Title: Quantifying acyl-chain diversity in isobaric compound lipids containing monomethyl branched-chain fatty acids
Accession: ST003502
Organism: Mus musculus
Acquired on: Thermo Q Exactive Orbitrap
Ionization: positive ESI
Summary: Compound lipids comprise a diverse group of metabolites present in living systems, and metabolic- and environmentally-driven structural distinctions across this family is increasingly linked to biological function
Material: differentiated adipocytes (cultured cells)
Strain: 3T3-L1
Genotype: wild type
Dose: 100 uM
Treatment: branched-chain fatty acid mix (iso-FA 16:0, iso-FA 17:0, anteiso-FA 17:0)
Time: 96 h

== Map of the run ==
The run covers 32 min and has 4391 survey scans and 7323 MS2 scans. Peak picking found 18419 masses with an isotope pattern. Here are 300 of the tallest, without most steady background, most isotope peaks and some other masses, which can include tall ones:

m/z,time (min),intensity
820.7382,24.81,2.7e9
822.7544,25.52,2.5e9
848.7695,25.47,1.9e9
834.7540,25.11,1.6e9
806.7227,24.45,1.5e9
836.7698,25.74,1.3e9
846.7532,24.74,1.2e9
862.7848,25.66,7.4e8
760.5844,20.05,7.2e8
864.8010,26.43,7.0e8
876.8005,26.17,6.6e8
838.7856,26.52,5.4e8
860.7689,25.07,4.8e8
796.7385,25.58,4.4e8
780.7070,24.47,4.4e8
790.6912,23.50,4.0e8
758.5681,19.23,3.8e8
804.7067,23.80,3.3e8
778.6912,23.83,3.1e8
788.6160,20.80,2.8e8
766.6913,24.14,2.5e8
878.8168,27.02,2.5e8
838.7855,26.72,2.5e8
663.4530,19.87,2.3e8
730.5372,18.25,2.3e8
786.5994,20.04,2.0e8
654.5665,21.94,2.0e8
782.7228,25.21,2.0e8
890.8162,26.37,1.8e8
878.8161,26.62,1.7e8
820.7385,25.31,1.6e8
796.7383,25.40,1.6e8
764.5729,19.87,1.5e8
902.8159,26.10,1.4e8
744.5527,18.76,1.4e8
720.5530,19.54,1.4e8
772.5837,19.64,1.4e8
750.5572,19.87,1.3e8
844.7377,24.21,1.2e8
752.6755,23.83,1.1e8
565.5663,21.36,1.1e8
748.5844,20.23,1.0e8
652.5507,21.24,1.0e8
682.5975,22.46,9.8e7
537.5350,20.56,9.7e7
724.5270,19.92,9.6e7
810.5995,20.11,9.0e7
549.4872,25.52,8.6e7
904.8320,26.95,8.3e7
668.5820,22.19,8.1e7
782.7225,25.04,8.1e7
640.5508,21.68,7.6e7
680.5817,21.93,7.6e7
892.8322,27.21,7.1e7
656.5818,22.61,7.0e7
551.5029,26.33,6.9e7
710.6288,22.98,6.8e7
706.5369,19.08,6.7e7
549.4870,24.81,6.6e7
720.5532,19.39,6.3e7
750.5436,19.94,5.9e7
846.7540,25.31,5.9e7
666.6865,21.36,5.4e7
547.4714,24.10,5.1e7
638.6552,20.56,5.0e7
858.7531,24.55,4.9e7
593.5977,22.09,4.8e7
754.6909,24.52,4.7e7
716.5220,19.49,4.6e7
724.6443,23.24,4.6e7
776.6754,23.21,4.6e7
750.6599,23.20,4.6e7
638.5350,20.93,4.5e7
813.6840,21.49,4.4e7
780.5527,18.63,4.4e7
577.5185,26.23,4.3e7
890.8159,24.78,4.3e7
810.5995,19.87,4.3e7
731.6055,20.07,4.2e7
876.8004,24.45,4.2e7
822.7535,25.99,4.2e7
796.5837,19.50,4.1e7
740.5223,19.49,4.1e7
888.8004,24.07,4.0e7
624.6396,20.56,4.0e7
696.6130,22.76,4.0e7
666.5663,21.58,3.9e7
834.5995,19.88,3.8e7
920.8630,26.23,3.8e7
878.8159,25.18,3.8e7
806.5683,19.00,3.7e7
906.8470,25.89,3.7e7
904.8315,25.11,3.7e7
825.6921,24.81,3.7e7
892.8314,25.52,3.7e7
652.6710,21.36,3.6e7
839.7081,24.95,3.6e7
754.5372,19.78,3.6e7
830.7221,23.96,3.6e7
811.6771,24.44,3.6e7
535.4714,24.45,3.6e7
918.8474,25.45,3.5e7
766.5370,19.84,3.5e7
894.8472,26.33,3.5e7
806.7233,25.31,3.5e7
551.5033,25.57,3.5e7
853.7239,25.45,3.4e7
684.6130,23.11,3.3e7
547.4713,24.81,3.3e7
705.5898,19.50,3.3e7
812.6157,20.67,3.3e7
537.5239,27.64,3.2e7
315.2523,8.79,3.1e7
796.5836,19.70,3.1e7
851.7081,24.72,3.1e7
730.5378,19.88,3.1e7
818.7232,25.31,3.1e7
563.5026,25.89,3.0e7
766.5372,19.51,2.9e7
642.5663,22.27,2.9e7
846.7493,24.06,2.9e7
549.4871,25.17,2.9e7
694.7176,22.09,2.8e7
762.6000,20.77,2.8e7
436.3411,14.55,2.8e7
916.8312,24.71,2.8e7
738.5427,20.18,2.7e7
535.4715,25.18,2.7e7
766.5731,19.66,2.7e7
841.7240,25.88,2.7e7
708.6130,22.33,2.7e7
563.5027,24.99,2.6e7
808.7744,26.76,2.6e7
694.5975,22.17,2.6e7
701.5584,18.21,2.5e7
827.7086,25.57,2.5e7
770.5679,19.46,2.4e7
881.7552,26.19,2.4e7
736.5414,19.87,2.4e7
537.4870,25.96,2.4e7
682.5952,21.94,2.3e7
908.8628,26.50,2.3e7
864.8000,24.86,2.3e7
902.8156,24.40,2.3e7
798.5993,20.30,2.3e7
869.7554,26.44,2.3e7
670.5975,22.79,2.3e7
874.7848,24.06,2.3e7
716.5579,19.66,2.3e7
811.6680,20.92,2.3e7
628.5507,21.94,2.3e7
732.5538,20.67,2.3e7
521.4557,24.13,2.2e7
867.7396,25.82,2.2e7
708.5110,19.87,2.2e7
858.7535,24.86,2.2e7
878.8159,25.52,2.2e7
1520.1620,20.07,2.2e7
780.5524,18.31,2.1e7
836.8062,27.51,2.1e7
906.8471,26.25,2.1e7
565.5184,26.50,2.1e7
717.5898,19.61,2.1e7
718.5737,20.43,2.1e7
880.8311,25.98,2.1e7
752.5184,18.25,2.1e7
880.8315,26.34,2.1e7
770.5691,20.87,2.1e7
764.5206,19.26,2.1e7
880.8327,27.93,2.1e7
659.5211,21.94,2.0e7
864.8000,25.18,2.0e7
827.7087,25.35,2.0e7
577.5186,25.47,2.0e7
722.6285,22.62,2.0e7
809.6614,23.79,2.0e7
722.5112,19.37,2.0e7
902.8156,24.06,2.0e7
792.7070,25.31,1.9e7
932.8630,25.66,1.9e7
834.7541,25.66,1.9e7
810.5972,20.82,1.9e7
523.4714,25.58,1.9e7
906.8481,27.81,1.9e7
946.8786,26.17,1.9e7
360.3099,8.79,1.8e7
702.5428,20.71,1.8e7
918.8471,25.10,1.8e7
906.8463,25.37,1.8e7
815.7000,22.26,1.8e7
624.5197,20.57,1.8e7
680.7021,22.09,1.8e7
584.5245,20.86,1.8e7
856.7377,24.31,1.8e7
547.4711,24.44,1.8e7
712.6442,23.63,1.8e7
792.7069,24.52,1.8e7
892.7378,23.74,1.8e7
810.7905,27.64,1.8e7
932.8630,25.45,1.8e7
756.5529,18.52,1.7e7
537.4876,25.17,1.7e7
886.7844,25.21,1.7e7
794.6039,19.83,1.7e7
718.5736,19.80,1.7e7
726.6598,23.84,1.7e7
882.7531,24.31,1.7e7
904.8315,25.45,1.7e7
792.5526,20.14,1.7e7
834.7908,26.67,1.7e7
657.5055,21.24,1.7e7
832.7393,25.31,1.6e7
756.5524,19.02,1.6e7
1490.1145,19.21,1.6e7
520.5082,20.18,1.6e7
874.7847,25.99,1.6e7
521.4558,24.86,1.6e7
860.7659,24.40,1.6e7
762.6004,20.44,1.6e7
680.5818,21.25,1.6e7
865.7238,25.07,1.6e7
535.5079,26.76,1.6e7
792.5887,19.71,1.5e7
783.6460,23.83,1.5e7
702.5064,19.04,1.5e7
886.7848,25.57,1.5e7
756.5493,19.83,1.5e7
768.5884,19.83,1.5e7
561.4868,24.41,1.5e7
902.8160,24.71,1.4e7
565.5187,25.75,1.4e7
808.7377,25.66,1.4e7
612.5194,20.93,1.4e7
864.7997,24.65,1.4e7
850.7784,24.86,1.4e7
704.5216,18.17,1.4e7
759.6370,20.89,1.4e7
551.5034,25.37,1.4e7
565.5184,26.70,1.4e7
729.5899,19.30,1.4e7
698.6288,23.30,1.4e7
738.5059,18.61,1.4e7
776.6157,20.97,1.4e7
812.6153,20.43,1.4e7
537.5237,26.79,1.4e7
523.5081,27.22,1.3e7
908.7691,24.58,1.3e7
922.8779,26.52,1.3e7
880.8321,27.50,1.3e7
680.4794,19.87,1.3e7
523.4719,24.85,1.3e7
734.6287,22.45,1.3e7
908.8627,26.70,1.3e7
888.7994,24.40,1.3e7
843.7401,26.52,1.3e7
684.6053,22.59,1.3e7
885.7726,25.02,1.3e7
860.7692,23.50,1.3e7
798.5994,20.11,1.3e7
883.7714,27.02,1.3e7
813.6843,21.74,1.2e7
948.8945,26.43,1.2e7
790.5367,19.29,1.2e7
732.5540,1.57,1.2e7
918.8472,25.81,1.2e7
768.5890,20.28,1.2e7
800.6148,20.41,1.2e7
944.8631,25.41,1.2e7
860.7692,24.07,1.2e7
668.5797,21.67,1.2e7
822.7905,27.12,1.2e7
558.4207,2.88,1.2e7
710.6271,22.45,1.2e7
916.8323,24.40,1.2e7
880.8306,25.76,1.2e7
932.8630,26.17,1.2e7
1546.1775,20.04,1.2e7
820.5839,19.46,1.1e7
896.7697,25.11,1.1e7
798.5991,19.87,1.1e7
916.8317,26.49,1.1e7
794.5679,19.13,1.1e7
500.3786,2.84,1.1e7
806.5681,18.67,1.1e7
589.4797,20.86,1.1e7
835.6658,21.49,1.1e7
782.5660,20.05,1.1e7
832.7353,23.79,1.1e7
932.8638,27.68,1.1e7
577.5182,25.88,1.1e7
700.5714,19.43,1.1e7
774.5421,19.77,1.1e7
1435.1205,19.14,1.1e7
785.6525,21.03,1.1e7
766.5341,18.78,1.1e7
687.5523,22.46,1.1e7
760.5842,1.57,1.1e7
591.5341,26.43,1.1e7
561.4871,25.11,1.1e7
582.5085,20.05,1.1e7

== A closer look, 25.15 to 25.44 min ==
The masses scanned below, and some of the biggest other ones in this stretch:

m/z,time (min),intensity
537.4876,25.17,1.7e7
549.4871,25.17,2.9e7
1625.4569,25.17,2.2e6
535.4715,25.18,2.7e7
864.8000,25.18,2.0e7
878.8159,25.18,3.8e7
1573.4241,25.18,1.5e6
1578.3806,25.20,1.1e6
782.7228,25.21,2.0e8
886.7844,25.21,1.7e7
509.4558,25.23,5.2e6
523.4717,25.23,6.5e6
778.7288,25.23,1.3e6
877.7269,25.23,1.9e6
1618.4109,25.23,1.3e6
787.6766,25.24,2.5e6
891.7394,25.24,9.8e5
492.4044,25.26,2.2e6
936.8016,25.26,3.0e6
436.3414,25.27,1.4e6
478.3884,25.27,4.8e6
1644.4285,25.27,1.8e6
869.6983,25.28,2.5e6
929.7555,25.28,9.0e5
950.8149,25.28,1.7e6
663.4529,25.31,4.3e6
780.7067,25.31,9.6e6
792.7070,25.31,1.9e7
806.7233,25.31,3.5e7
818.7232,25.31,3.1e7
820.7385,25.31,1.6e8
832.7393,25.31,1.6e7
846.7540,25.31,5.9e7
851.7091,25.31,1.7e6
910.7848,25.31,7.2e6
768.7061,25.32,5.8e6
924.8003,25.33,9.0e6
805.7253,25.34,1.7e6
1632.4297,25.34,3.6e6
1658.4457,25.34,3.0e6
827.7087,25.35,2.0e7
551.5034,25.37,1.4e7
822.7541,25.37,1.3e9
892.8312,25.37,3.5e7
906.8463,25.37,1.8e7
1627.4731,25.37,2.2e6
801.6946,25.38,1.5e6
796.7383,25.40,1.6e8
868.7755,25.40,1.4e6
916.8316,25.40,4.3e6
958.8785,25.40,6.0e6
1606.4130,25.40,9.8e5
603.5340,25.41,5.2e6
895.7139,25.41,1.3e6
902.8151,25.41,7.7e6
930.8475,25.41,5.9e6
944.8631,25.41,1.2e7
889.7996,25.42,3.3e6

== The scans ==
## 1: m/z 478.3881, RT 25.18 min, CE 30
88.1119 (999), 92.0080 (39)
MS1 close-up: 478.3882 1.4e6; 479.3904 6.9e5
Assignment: Ion formula probably C29H52NO4+. Class: Steroids and steroid derivatives.
Annotated peaks: 88.1119: C5H14N+

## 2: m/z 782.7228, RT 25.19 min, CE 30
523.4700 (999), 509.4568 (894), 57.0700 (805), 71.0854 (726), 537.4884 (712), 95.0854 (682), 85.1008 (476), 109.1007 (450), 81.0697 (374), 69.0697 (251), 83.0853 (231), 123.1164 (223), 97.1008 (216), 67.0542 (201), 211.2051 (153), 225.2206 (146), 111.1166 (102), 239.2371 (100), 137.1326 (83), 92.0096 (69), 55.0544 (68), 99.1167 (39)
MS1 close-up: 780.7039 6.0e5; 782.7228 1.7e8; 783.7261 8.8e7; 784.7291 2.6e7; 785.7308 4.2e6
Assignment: Lipid: TG 45:0 (C48H92O6, [M+NH4]+). Only the total of carbons and double bonds is known.
Annotated peaks: 523.4700: C33H63O4+; 509.4568: C32H61O4+; 239.2371: C16H31O+; 225.2206: C15H29O+; 211.2051: C14H27O+; 137.1326: C10H17+; 123.1164: C9H15+; 111.1166: C8H15+; 109.1007: C8H13+; 97.1008: C7H13+; 95.0854: C7H11+; 85.1008: C6H13+; 83.0853: C6H11+; 81.0697: C6H9+; 71.0854: C5H11+; 69.0697: C5H9+; 67.0542: C5H7+; 57.0700: C4H9+; 55.0544: C4H7+

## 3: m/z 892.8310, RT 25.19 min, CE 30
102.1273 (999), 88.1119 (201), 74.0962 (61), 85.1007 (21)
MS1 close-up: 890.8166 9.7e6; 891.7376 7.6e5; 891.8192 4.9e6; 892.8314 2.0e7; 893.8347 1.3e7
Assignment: Ion formula probably C56H110NO6+.

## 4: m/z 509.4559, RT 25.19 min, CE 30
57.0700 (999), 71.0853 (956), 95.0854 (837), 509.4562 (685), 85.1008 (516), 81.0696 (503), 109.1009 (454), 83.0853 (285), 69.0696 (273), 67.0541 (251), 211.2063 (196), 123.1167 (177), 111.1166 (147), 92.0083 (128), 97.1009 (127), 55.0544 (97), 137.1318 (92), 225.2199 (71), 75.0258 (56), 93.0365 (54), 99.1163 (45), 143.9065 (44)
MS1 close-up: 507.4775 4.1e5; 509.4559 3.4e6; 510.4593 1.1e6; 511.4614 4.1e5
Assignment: Elutes with scan 2, which has this ion among its fragments, so it may be a piece broken off in the ion source. From this scan alone: The ion is C32H61O4+. Class: Glycerolipids.
Annotated peaks: 509.4562: C32H61O4+ (precursor); 225.2199: C15H29O+; 137.1318: C10H17+; 123.1167: C9H15+; 111.1166: C8H15+; 109.1009: C8H13+; 99.1163: C7H15+; 97.1009: C7H13+; 95.0854: C7H11+; 85.1008: C6H13+; 83.0853: C6H11+; 81.0696: C6H9+; 71.0853: C5H11+; 69.0696: C5H9+; 67.0541: C5H7+; 57.0700: C4H9+; 55.0544: C4H7+

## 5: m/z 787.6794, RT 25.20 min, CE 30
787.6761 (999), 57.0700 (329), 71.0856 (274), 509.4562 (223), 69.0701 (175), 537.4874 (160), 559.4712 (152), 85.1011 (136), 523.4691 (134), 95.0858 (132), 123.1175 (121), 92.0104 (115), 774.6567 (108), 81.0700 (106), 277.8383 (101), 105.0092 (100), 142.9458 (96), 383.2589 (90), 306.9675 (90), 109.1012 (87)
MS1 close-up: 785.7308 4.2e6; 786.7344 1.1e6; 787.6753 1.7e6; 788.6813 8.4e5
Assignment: Comes out with scan 2, and the two masses fit one molecule, C48H92O6, as [M+NH4]+ there and [M+Na]+ here. The ion is then C48H92NaO6+.
Annotated peaks: 787.6761: C48H92NaO6+ (precursor); 537.4874: C34H65O4+; 509.4562: C32H61O4+; 109.1012: C8H13+; 95.0858: C7H11+; 85.1011: C6H13+; 81.0700: C6H9+; 71.0856: C5H11+; 69.0701: C5H9+; 57.0700: C4H9+

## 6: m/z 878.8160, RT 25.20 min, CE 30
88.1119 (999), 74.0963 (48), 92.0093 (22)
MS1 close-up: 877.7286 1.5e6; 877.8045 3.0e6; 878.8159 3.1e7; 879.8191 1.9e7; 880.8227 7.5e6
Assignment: Ion formula probably C55H108NO6+. This scan alone may not settle the call.

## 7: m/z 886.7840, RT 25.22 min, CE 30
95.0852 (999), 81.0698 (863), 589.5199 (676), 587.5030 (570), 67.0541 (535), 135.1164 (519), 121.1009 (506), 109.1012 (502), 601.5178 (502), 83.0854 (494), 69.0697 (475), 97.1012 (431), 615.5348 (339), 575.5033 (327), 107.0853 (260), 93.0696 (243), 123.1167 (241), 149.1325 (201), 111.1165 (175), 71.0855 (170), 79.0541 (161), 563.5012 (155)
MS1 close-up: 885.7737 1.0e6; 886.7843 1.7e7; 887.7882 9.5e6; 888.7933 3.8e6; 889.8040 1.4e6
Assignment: Lipid: TG 53:4 (C56H100O6, [M+NH4]+).
Annotated peaks: 615.5348: C40H71O4+; 601.5178: C39H69O4+; 587.5030: C38H67O4+; 575.5033: C37H67O4+; 563.5012: C36H67O4+; 149.1325: C11H17+; 135.1164: C10H15+; 123.1167: C9H15+; 121.1009: C9H13+; 111.1165: C8H15+; 109.1012: C8H13+; 107.0853: C8H11+; 97.1012: C7H13+; 95.0852: C7H11+; 93.0696: C7H9+; 83.0854: C6H11+; 81.0698: C6H9+; 79.0541: C6H7+; 71.0855: C5H11+; 69.0697: C5H9+; 67.0541: C5H7+

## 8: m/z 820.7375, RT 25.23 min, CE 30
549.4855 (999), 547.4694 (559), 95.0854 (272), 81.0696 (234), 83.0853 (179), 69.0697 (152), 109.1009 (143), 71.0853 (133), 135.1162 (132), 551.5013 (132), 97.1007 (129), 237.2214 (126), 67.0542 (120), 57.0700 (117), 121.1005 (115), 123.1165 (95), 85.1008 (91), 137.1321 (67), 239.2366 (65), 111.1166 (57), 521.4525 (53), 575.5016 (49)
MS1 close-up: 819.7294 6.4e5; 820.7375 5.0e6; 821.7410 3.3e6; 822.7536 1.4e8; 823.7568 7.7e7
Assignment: Level 3: TG 48:2 | C51H94O6 | [M+NH4]+.
Annotated peaks: 575.5016: C37H67O4+; 551.5013: C35H67O4+; 549.4855: C35H65O4+; 547.4694: C35H63O4+; 239.2366: C16H31O+; 237.2214: C16H29O+; 137.1321: C10H17+; 135.1162: C10H15+; 123.1165: C9H15+; 121.1005: C9H13+; 111.1166: C8H15+; 109.1009: C8H13+; 97.1007: C7H13+; 95.0854: C7H11+; 85.1008: C6H13+; 83.0853: C6H11+; 81.0696: C6H9+; 71.0853: C5H11+; 69.0697: C5H9+; 67.0542: C5H7+; 57.0700: C4H9+

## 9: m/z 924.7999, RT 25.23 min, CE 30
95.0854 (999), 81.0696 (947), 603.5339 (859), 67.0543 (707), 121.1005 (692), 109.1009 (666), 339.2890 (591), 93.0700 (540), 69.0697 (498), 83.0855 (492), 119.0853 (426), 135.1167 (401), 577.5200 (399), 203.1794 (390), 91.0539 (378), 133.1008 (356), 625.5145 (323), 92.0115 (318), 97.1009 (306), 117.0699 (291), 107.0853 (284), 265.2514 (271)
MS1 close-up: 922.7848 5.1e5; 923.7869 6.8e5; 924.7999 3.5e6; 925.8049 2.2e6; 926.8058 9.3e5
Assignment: The ion is C59H106NO6+. Class: Glycerolipids.
Annotated peaks: 603.5339: C39H71O4+; 577.5200: C40H67NO+•; 339.2890: C21H39O3+; 265.2514: C18H33O+; 203.1794: C15H23+; 135.1167: C10H15+; 133.1008: C10H13+; 121.1005: C9H13+; 119.0853: C9H11+; 117.0699: C9H9+; 109.1009: C8H13+; 107.0853: C8H11+; 97.1009: C7H13+; 95.0854: C7H11+; 93.0700: C7H9+; 91.0539: C7H7+; 83.0855: C6H11+; 81.0696: C6H9+; 69.0697: C5H9+; 67.0543: C5H7+

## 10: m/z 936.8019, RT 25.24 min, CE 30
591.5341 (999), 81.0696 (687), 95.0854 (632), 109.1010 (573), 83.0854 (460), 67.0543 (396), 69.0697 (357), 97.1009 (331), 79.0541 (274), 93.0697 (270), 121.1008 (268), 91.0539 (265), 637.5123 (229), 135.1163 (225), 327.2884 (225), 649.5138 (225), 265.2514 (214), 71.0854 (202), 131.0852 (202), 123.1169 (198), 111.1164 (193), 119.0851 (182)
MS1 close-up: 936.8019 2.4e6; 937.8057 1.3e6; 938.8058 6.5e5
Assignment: C60H106NO6+; most likely C60H102O6 as [M+NH4]+. No structure assigned.
Annotated peaks: 591.5341: C38H71O4+; 327.2884: C20H39O3+; 265.2514: C18H33O+; 135.1163: C10H15+; 131.0852: C10H11+; 123.1169: C9H15+; 121.1008: C9H13+; 119.0851: C9H11+; 111.1164: C8H15+; 109.1010: C8H13+; 97.1009: C7H13+; 95.0854: C7H11+; 93.0697: C7H9+; 91.0539: C7H7+; 83.0854: C6H11+; 81.0696: C6H9+; 79.0541: C6H7+; 71.0854: C5H11+; 69.0697: C5H9+; 67.0543: C5H7+

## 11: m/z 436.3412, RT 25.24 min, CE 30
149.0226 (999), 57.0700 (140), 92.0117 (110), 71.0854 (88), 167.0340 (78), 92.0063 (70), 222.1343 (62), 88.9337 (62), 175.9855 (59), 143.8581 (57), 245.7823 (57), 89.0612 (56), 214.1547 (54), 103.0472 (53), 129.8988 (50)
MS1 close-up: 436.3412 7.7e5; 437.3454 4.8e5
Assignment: By mass alone: 71.0854 C5H11+, 57.0700 C4H9+. Formula: undetermined. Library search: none.

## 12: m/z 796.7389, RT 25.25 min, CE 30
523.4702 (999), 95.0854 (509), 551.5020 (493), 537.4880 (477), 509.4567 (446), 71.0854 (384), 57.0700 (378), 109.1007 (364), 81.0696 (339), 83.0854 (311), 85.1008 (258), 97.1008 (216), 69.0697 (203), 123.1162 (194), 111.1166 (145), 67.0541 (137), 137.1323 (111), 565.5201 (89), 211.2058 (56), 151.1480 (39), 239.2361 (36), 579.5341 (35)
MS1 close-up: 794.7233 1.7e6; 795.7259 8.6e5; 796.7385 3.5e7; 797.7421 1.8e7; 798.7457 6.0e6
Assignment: Level 3: TG 46:0 | C49H94O6 | [M+NH4]+. Only the total of carbons and double bonds is known.
Annotated peaks: 551.5020: C35H67O4+; 537.4880: C34H65O4+; 523.4702: C33H63O4+; 509.4567: C32H61O4+; 211.2058: C14H27O+; 137.1323: C10H17+; 123.1162: C9H15+; 111.1166: C8H15+; 109.1007: C8H13+; 97.1008: C7H13+; 95.0854: C7H11+; 85.1008: C6H13+; 83.0854: C6H11+; 81.0696: C6H9+; 71.0854: C5H11+; 69.0697: C5H9+; 67.0541: C5H7+; 57.0700: C4H9+

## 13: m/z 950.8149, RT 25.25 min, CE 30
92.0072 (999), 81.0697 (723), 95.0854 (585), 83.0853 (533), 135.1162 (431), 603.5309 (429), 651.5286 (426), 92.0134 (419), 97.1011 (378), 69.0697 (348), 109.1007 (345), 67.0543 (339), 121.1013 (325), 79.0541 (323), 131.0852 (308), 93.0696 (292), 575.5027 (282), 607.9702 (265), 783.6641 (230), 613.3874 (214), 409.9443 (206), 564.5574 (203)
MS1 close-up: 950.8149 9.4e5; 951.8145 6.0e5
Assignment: The ion is C61H108NO6+. Class: Glycerolipids.
Annotated peaks: 603.5309: C39H71O4+; 575.5027: C37H67O4+; 135.1162: C10H15+; 131.0852: C10H11+; 121.1013: C9H13+; 109.1007: C8H13+; 97.1011: C7H13+; 95.0854: C7H11+; 93.0696: C7H9+; 83.0853: C6H11+; 81.0697: C6H9+; 79.0541: C6H7+; 69.0697: C5H9+; 67.0543: C5H7+

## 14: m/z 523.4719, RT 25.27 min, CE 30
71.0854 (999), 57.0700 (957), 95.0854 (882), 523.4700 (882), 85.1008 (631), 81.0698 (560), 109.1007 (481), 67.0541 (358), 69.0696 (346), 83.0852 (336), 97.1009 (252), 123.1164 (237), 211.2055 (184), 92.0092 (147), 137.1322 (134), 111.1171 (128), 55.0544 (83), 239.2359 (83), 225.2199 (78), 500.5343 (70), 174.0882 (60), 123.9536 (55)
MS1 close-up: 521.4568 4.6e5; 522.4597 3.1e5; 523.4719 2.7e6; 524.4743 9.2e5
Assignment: Elutes with scan 2, whose fragments include this mass, so it may be a piece broken off in the ion source. Without that clue: The ion is C33H63O4+. Class: Glycerolipids.
Annotated peaks: 523.4700: C33H63O4+ (precursor); 239.2359: C16H31O+; 225.2199: C15H29O+; 211.2055: C14H27O+; 137.1322: C10H17+; 123.1164: C9H15+; 111.1171: C8H15+; 109.1007: C8H13+; 97.1009: C7H13+; 95.0854: C7H11+; 85.1008: C6H13+; 83.0852: C6H11+; 81.0698: C6H9+; 71.0854: C5H11+; 69.0696: C5H9+; 67.0541: C5H7+; 57.0700: C4H9+; 55.0544: C4H7+

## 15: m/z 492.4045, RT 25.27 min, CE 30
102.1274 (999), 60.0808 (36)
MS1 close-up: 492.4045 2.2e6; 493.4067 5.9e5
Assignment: Ion formula probably C30H54NO4+.

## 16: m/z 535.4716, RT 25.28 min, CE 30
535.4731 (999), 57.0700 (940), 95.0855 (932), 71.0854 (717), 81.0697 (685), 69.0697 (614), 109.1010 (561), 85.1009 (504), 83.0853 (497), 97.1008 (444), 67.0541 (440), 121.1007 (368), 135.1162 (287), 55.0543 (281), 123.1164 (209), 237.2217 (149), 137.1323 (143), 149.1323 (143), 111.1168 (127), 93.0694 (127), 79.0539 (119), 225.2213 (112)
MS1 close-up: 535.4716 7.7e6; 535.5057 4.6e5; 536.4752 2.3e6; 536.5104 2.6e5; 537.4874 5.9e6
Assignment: The ion is C34H63O4+. Class: Glycerolipids.
Annotated peaks: 535.4731: C34H63O4+ (precursor); 225.2213: C15H29O+; 149.1323: C11H17+; 137.1323: C10H17+; 135.1162: C10H15+; 123.1164: C9H15+; 121.1007: C9H13+; 111.1168: C8H15+; 109.1010: C8H13+; 97.1008: C7H13+; 95.0855: C7H11+; 93.0694: C7H9+; 85.1009: C6H13+; 83.0853: C6H11+; 81.0697: C6H9+; 79.0539: C6H7+; 71.0854: C5H11+; 69.0697: C5H9+; 67.0541: C5H7+; 57.0700: C4H9+; 55.0543: C4H7+

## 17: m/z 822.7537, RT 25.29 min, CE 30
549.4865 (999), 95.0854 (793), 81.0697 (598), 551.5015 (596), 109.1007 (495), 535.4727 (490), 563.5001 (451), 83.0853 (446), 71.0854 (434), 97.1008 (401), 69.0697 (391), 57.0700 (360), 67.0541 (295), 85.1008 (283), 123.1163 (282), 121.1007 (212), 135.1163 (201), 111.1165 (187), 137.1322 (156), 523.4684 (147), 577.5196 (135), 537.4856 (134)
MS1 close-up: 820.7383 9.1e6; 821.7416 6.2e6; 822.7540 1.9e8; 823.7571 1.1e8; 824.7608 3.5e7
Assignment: [M+NH4]+ of TG 48:1, C51H96O6 (rule-based lipid annotation). Sum composition; the individual chains are not resolved.
Annotated peaks: 577.5196: C37H69O4+; 563.5001: C36H67O4+; 551.5015: C35H67O4+; 549.4865: C35H65O4+; 537.4856: C34H65O4+; 535.4727: C34H63O4+; 137.1322: C10H17+; 135.1163: C10H15+; 123.1163: C9H15+; 121.1007: C9H13+; 111.1165: C8H15+; 109.1007: C8H13+; 97.1008: C7H13+; 95.0854: C7H11+; 85.1008: C6H13+; 83.0853: C6H11+; 81.0697: C6H9+; 71.0854: C5H11+; 69.0697: C5H9+; 67.0541: C5H7+; 57.0700: C4H9+

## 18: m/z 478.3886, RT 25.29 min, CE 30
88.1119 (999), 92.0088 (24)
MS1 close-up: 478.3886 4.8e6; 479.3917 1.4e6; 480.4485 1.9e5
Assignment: Ion formula probably C29H52NO4+. Class: Steroids and steroid derivatives.
Annotated peaks: 88.1119: C5H14N+

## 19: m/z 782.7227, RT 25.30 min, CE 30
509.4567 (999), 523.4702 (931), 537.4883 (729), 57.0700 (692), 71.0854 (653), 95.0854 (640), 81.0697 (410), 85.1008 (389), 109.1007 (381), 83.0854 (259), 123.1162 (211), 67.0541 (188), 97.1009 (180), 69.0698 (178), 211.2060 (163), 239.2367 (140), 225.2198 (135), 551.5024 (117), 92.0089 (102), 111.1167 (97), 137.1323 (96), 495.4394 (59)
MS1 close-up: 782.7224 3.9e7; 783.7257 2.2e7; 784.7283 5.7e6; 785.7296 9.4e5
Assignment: Level 3: TG 45:0 | C48H92O6 | [M+NH4]+.
Annotated peaks: 551.5024: C35H67O4+; 537.4883: C34H65O4+; 523.4702: C33H63O4+; 509.4567: C32H61O4+; 495.4394: C31H59O4+; 239.2367: C16H31O+; 225.2198: C15H29O+; 211.2060: C14H27O+; 137.1323: C10H17+; 123.1162: C9H15+; 111.1167: C8H15+; 109.1007: C8H13+; 97.1009: C7H13+; 95.0854: C7H11+; 85.1008: C6H13+; 83.0854: C6H11+; 81.0697: C6H9+; 71.0854: C5H11+; 69.0698: C5H9+; 67.0541: C5H7+; 57.0700: C4H9+

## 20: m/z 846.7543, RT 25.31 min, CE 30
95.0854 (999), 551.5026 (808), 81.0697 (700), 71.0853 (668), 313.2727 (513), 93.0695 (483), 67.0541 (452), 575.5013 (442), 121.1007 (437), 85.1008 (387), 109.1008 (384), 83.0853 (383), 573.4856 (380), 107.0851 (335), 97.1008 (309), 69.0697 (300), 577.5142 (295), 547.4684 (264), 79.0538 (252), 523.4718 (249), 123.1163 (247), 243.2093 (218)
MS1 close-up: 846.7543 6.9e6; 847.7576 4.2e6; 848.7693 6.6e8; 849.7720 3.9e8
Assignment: [M+NH4]+ of TG 50:3, C53H96O6 (rule-based lipid annotation). Sum composition; the individual chains are not resolved.
Annotated peaks: 575.5013: C37H67O4+; 573.4856: C37H65O4+; 551.5026: C35H67O4+; 523.4718: C33H63O4+; 313.2727: C19H37O3+; 243.2093: C18H27+; 123.1163: C9H15+; 121.1007: C9H13+; 109.1008: C8H13+; 107.0851: C8H11+; 97.1008: C7H13+; 95.0854: C7H11+; 93.0695: C7H9+; 85.1008: C6H13+; 83.0853: C6H11+; 81.0697: C6H9+; 79.0538: C6H7+; 71.0853: C5H11+; 69.0697: C5H9+; 67.0541: C5H7+

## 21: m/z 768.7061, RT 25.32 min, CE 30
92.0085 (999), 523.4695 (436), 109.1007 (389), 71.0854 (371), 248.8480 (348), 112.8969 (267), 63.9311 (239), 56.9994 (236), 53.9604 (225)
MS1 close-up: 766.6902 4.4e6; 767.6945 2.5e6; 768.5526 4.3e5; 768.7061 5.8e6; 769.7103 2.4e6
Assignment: Ion formula probably C47H94NO6+. Much of the strong signal is not assigned to this ion.

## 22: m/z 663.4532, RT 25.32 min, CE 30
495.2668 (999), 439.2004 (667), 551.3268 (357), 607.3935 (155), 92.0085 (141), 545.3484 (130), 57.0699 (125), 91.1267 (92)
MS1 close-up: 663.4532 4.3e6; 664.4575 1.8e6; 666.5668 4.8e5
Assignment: [M+H]+ of C42H63O4P, probably Tris(2,4-di-tert-butylphenyl)phosphate, CC(C)(C)c1ccc(OP(=O)(Oc2ccc(C(C)(C)C)cc2C(C)(C)C)Oc2ccc(C(C)(C)C)cc2C(C)(C)C)c(C(C)(C)C)c1.

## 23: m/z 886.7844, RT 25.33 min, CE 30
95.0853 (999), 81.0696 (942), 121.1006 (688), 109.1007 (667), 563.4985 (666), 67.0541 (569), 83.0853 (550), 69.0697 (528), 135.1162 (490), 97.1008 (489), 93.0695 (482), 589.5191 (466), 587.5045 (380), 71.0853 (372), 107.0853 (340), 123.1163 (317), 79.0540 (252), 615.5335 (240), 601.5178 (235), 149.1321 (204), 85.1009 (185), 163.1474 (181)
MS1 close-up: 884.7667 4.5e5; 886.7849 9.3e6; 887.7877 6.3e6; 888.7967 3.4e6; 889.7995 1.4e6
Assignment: C56H104NO6+; most likely C56H100O6 as [M+NH4]+. No structure assigned.
Annotated peaks: 615.5335: C40H71O4+; 601.5178: C39H69O4+; 589.5191: C38H69O4+; 163.1474: C12H19+; 149.1321: C11H17+; 135.1162: C10H15+; 123.1163: C9H15+; 121.1006: C9H13+; 109.1007: C8H13+; 107.0853: C8H11+; 97.1008: C7H13+; 95.0853: C7H11+; 93.0695: C7H9+; 85.1009: C6H13+; 83.0853: C6H11+; 81.0696: C6H9+; 79.0540: C6H7+; 71.0853: C5H11+; 69.0697: C5H9+; 67.0541: C5H7+

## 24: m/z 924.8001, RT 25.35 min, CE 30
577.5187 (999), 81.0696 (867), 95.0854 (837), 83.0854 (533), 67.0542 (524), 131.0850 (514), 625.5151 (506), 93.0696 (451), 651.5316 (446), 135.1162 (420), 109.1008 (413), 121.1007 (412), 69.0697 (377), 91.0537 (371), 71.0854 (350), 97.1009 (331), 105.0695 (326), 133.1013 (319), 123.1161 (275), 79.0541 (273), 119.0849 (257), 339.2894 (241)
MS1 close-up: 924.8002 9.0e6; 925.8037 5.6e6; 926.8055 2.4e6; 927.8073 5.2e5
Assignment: The ion is C59H106NO6+. Class: Glycerolipids.
Annotated peaks: 651.5316: C43H71O4+; 625.5151: C41H69O4+; 577.5187: C37H69O4+; 339.2894: C21H39O3+; 135.1162: C10H15+; 133.1013: C10H13+; 131.0850: C10H11+; 123.1161: C9H15+; 121.1007: C9H13+; 119.0849: C9H11+; 109.1008: C8H13+; 105.0695: C8H9+; 97.1009: C7H13+; 95.0854: C7H11+; 93.0696: C7H9+; 91.0537: C7H7+; 83.0854: C6H11+; 81.0696: C6H9+; 79.0541: C6H7+; 71.0854: C5H11+; 69.0697: C5H9+; 67.0542: C5H7+

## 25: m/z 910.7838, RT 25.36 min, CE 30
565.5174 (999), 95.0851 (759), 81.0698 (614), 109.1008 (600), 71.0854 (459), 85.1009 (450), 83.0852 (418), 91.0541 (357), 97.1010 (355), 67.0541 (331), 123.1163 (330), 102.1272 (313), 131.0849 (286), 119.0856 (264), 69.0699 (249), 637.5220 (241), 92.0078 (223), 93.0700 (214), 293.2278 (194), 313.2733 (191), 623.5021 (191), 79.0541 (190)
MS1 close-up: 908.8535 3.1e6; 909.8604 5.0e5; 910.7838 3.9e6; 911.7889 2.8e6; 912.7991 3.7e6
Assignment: The ion is C58H104NO6+. Class: Glycerolipids.
Annotated peaks: 623.5021: C41H67O4+; 565.5174: C36H69O4+; 313.2733: C19H37O3+; 131.0849: C10H11+; 123.1163: C9H15+; 119.0856: C9H11+; 109.1008: C8H13+; 97.1010: C7H13+; 95.0851: C7H11+; 93.0700: C7H9+; 91.0541: C7H7+; 85.1009: C6H13+; 83.0852: C6H11+; 81.0698: C6H9+; 79.0541: C6H7+; 71.0854: C5H11+; 69.0699: C5H9+; 67.0541: C5H7+

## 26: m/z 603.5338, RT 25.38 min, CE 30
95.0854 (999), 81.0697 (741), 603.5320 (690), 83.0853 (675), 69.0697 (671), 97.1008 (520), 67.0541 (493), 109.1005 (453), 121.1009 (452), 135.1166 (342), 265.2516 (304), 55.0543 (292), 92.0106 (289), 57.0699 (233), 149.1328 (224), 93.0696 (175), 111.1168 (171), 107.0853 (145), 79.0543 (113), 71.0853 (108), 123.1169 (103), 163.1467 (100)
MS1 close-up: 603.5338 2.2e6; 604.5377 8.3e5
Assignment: The ion is C39H71O4+. Class: Glycerolipids.
Annotated peaks: 603.5320: C39H71O4+ (precursor); 265.2516: C18H33O+; 163.1467: C12H19+; 149.1328: C11H17+; 135.1166: C10H15+; 123.1169: C9H15+; 121.1009: C9H13+; 111.1168: C8H15+; 109.1005: C8H13+; 107.0853: C8H11+; 97.1008: C7H13+; 95.0854: C7H11+; 93.0696: C7H9+; 83.0853: C6H11+; 81.0697: C6H9+; 79.0543: C6H7+; 71.0853: C5H11+; 69.0697: C5H9+; 67.0541: C5H7+; 57.0699: C4H9+; 55.0543: C4H7+

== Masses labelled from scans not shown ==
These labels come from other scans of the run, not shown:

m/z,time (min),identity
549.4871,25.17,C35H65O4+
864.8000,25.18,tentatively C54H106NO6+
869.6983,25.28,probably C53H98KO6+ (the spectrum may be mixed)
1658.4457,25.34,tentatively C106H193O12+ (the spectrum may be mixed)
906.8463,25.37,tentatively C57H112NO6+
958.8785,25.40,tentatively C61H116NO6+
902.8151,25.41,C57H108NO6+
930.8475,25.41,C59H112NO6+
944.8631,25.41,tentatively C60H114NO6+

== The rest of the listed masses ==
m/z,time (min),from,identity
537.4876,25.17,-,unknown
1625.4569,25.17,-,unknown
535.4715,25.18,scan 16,C34H63O4+
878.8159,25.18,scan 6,tentatively C55H108NO6+
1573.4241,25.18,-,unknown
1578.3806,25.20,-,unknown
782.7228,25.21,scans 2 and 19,"TG 45:0, C48H92O6 [M+NH4]+"
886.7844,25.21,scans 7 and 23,"TG 53:4, C56H100O6 [M+NH4]+"
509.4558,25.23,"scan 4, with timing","C32H61O4+, probably an in-source fragment of the molecule that gives 782.7228 (TG 45:0)"
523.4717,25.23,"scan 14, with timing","C33H63O4+, probably an in-source fragment of the molecule that gives 782.7228 (TG 45:0)"
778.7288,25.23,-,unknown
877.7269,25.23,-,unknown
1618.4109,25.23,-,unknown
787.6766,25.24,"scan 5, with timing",probably [M+Na]+ of the molecule that gives 782.7228 (TG 45:0)
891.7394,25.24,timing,probably [M+Na]+ of the molecule that gives 886.7844 (TG 53:4)
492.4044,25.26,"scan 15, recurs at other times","tentatively C30H54NO4+ (perhaps background, or a peak's tail)"
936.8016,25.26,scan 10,probably C60H102O6 [M+NH4]+
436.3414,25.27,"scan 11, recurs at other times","unknown (perhaps background, or a peak's tail)"
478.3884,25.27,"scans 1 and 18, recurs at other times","tentatively C29H52NO4+ (perhaps background, or a peak's tail)"
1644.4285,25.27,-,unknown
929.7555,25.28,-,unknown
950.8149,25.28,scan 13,C61H108NO6+
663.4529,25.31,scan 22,"likely Tris(2,4-di-tert-butylphenyl)phosphate, C42H63O4P [M+H]+, usually a lab contaminant"
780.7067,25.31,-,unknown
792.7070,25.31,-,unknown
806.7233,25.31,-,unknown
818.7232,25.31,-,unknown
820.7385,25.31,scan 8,"TG 48:2, C51H94O6 [M+NH4]+"
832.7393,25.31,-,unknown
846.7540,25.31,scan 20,"TG 50:3, C53H96O6 [M+NH4]+"
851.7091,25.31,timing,probably [M+Na]+ of the molecule that gives 846.7540 (TG 50:3)
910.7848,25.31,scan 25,C58H104NO6+
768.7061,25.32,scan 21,tentatively C47H94NO6+ (the spectrum may be mixed)
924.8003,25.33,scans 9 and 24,C59H106NO6+
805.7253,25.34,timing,probably [M+H]+ of the molecule that gives 822.7541 (TG 48:1)
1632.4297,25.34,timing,probably [2M+Na]+ of the molecule that gives 822.7541 (TG 48:1)
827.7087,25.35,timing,probably [M+Na]+ of the molecule that gives 822.7541 (TG 48:1)
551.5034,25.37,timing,probably an in-source fragment of the molecule that gives 822.7541 (TG 48:1)
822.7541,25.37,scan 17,"TG 48:1, C51H96O6 [M+NH4]+"
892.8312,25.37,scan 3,tentatively C56H110NO6+
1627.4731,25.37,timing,probably [2M+NH4]+ of the molecule that gives 822.7541 (TG 48:1)
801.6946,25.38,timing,probably [M+Na]+ of the molecule that gives 796.7383 (TG 46:0)
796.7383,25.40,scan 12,"TG 46:0, C49H94O6 [M+NH4]+"
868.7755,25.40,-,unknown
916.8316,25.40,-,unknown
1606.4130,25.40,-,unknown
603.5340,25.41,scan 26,C39H71O4+
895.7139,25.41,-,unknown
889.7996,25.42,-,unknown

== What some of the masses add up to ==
- At 25.21 min, 4 masses probably come from one molecule, TG 45:0 (C48H92O6): 782.7228 [M+NH4]+, 787.6766 [M+Na]+, 509.4558 fragment and 523.4717 fragment.
- At 25.21 min, 2 masses probably come from one molecule, TG 53:4 (C56H100O6): 886.7844 [M+NH4]+ and 891.7394 [M+Na]+.
- At 25.31 min, 2 masses probably come from one molecule, TG 50:3 (C53H96O6): 846.7540 [M+NH4]+ and 851.7091 [M+Na]+.
- At 25.37 min, 6 masses probably come from one molecule, TG 48:1 (C51H96O6): 822.7541 [M+NH4]+, 805.7253 [M+H]+, 827.7087 [M+Na]+, 1632.4297 [2M+Na]+, 1627.4731 [2M+NH4]+ and 551.5034 fragment.
- At 25.40 min, 2 masses probably come from one molecule, TG 46:0 (C49H94O6): 796.7383 [M+NH4]+ and 801.6946 [M+Na]+.